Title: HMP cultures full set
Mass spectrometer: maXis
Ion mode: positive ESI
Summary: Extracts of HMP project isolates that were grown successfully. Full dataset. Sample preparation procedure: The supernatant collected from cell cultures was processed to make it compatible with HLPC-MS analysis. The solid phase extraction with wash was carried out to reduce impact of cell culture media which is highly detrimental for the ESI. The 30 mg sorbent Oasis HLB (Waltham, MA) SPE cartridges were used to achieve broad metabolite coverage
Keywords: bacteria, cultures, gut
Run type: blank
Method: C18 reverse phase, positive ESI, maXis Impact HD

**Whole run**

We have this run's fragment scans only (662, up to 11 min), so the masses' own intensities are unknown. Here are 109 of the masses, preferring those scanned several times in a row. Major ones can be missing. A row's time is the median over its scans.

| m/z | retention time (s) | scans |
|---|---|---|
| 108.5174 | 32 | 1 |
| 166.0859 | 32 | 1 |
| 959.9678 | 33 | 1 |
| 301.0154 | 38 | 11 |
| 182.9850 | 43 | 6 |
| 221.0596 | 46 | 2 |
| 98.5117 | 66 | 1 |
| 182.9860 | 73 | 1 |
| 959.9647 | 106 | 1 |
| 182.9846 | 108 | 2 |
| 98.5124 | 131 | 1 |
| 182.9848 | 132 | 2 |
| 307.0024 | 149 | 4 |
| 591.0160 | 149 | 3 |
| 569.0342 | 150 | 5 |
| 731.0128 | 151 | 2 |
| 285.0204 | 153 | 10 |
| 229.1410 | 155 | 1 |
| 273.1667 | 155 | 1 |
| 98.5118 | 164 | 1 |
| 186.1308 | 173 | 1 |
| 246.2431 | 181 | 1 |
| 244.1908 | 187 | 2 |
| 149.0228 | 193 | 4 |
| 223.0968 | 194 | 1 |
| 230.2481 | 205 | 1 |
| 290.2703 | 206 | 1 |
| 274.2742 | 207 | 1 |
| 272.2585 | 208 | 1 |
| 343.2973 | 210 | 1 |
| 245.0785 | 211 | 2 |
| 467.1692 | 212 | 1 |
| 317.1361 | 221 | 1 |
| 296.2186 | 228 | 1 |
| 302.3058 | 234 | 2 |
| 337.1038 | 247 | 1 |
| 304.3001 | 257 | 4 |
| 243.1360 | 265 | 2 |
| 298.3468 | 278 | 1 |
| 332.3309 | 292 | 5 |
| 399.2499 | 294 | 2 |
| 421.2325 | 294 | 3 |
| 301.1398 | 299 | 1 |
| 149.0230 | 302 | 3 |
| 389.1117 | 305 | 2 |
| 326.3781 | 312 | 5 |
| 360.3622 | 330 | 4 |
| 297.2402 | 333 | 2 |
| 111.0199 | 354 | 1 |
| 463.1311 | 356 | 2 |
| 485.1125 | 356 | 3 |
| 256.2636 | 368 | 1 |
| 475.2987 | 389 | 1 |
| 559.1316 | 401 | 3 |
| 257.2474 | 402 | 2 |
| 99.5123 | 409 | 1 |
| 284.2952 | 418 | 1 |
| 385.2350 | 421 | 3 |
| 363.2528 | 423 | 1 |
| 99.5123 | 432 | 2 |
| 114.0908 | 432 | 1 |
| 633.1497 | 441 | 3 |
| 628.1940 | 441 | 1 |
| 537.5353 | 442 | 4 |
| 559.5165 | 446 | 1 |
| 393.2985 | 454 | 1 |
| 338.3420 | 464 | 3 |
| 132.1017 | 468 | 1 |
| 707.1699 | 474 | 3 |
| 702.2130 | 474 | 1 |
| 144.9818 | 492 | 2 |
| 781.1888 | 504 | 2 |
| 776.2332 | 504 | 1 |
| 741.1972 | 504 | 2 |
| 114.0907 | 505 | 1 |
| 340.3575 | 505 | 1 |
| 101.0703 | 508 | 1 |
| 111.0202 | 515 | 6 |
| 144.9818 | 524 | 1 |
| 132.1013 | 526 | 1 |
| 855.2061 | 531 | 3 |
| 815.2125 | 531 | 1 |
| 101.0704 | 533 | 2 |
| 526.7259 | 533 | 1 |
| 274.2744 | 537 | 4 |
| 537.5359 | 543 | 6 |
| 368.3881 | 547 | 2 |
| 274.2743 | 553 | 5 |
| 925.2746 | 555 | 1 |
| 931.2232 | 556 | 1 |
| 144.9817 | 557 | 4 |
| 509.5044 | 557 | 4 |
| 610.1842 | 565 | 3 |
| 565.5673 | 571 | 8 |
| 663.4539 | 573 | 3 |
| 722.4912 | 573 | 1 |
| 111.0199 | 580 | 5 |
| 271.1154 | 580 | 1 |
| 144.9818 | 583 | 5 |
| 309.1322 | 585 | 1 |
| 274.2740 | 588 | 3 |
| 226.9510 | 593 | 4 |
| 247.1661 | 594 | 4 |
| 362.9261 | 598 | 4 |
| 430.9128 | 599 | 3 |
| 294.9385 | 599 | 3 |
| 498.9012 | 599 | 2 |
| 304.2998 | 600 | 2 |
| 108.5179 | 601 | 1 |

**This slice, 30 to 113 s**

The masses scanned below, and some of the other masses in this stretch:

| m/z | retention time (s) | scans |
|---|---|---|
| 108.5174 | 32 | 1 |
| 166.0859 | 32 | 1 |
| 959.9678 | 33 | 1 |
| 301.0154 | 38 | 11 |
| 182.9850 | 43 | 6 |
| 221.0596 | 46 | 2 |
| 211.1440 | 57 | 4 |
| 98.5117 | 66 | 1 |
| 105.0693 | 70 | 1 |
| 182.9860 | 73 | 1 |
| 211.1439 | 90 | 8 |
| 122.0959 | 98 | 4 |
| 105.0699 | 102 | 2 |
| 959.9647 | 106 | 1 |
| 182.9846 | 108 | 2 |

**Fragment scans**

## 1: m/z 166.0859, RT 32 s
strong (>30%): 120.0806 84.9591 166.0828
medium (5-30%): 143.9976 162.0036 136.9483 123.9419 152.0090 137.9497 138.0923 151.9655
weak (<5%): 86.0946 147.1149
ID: Likely Phenylalanine, NC(Cc1ccccc1)C(=O)O or a close isomer (C9H11NO2, [M+H]+). Much of the strong signal is not assigned to this ion.

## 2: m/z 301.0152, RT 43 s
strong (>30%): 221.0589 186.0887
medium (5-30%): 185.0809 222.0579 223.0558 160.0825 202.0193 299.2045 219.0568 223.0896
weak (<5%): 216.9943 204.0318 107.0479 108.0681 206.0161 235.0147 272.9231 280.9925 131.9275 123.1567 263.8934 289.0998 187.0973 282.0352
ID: Mass differences fit SO3 to 221.0589. Ranked ion formulas (unconfirmed): C10H10ClN4O3S+ 0.23. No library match.

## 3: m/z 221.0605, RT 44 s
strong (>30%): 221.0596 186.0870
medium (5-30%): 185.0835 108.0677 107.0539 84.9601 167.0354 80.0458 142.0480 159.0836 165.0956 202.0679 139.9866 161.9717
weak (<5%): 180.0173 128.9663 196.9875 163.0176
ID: Tentative composition C10H10ClN4+. This scan alone may not settle the call.

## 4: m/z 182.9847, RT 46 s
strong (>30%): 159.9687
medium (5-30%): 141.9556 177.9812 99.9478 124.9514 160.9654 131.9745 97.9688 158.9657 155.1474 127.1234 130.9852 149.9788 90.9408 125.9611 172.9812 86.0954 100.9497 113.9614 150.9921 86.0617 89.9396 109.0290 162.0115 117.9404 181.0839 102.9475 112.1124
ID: Likely inorganic or metal-containing ion. This scan alone may not settle the call.

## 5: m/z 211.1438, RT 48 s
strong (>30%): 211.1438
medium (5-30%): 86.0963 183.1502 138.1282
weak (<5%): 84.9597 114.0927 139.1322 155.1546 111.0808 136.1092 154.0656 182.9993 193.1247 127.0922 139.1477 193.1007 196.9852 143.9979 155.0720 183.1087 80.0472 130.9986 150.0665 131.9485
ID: [M+H]+ of C11H18N2O2; a weak lead is Cyclo(proline-leucine), CC(C)CC1NC(=O)C2CCCN2C1=O or something close to it.

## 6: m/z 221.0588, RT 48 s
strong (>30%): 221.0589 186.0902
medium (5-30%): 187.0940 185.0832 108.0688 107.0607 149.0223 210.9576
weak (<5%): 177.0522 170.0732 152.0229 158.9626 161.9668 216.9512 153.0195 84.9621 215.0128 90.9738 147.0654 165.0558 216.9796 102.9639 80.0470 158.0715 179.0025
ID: Tentative composition C10H10ClN4+.

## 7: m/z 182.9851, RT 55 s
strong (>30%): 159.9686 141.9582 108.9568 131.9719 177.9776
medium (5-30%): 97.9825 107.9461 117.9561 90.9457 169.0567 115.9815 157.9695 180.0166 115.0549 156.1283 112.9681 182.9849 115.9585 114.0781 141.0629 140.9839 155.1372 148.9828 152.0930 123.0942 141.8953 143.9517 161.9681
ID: Likely inorganic or metal-containing ion. This scan alone may not settle the call.

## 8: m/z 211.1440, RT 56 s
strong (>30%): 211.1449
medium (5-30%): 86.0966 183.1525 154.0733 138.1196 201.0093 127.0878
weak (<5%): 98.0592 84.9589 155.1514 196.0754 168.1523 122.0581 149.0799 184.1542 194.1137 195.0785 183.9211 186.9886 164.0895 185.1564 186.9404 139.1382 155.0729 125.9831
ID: Likely formula C11H18N2O2 ([M+H]+, ion C11H19N2O2+).

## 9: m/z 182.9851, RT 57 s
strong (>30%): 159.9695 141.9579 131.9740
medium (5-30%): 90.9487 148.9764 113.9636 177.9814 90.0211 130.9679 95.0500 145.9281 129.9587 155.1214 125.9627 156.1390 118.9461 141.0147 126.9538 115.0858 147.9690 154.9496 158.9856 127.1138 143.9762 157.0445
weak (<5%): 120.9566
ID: Likely inorganic or metal-containing ion.

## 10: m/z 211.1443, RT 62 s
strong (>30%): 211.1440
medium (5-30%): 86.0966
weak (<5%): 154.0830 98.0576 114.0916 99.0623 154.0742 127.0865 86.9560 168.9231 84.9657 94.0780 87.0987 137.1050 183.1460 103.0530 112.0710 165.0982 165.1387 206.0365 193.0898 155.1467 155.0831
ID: Tentative composition C11H19N2O2+.

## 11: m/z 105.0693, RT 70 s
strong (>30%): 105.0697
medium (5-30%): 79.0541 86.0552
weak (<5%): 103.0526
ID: The ion is C8H9+. This scan alone may not settle the call.
Assigned peaks: 79.0541 C6H7+ | 105.0697 C8H9+ precursor
Possible structures for C8H10O [M+H-H2O]+ (probability): 1-Phenylethanol, CC(O)c1ccccc1, p=0.45 | 1-ethenylcyclohexa-2,4-dien-1-ol, C=CC1(O)C=CC=CC1, p=0.03 | not listed, p=0.52

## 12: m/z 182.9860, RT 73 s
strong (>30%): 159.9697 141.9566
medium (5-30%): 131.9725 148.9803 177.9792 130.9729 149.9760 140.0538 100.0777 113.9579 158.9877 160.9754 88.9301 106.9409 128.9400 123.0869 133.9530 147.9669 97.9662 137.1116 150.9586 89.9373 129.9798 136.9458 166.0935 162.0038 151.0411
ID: Tentative composition C9H4NaOS+. This scan alone may not settle the call. Much of the strong signal is not assigned to this ion.

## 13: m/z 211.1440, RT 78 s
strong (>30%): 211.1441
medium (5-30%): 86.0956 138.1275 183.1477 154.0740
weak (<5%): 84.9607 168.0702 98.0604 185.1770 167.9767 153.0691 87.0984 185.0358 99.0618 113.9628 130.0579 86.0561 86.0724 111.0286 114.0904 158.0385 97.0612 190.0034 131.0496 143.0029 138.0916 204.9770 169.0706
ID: [M+H]+ of C11H18N2O2; a weak lead is Cyclo(proline-leucine), CC(C)CC1NC(=O)C2CCCN2C1=O or something close to it.

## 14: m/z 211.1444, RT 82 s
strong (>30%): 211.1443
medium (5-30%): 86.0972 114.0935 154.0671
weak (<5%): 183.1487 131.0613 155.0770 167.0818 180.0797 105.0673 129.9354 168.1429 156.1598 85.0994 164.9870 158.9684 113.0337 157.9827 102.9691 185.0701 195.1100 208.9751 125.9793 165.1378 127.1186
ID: Likely formula C11H18N2O2 ([M+H]+, ion C11H19N2O2+).

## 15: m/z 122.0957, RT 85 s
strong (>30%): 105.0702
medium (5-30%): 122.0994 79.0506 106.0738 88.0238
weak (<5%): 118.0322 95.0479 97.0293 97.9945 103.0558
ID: The ion is C8H12N+. Class: Benzene and substituted derivatives. This scan alone may not settle the call.
Assigned peaks: 105.0702 C8H9+

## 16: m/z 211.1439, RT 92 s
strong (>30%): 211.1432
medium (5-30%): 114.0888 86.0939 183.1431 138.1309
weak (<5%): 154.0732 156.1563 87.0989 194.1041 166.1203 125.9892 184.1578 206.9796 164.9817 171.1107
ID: The ion is C11H19N2O2+.

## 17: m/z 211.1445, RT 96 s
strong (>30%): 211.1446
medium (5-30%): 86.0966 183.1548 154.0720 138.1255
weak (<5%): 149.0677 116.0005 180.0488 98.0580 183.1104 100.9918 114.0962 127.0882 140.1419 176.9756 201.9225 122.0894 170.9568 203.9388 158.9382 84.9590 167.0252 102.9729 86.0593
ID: Tentative composition C11H19N2O2+.

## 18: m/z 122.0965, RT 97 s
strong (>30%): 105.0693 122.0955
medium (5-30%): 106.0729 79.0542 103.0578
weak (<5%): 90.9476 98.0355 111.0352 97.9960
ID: The ion is C8H12N+. Class: Benzene and substituted derivatives. This scan alone may not settle the call.
Assigned peaks: 79.0542 C6H7+ | 105.0693 C8H9+ | 122.0955 C8H12N+ precursor

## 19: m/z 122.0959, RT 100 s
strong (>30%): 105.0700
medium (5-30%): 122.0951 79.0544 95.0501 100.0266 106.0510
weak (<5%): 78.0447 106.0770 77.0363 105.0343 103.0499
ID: The ion is C8H12N+. This scan alone may not settle the call.
Assigned peaks: 79.0544 C6H7+ | 105.0700 C8H9+ | 122.0951 C8H12N+ precursor

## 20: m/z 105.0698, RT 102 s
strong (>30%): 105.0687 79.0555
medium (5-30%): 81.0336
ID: Tentative composition C8H9+. This scan alone may not settle the call.

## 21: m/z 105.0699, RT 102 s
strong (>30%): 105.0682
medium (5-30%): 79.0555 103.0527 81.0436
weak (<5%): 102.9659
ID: The ion is C8H9+. This scan alone may not settle the call.

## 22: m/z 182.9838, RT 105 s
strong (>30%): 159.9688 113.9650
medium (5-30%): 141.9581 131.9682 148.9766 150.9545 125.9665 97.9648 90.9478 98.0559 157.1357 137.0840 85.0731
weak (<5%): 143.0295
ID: Likely inorganic or metal-containing ion.

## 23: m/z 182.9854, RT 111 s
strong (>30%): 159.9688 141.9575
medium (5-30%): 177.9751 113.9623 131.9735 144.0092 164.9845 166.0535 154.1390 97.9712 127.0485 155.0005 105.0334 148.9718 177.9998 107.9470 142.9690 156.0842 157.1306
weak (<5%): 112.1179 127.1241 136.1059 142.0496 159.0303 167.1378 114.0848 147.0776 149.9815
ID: Likely inorganic or metal-containing ion.

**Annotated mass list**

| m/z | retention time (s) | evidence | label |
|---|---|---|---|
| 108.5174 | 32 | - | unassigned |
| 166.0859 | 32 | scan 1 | likely Phenylalanine or an isomer, C9H11NO2 [M+H]+ (the spectrum may be mixed) |
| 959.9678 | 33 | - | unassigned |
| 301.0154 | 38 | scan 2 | unassigned |
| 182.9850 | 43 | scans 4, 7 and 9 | probably an inorganic or metal-containing ion |
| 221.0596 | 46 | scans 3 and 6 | tentatively C10H10ClN4+ |
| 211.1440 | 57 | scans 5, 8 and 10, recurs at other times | tentatively Cyclo(proline-leucine) or an isomer, C11H18N2O2 [M+H]+ (perhaps background, or a peak's tail) |
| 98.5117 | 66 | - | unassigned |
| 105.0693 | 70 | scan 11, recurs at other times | probably C8H9+ (perhaps background, or a peak's tail) |
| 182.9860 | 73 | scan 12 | tentatively C9H4NaOS+ (the spectrum may be mixed) |
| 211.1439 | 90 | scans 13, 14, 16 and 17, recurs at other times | tentatively Cyclo(proline-leucine) or an isomer, C11H18N2O2 [M+H]+ (perhaps background, or a peak's tail) |
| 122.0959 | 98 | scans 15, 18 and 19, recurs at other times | probably C8H12N+ (perhaps background, or a peak's tail) |
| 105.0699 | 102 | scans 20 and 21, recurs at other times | tentatively C8H9+ (perhaps background, or a peak's tail) |
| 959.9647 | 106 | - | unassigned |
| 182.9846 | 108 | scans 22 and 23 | probably an inorganic or metal-containing ion |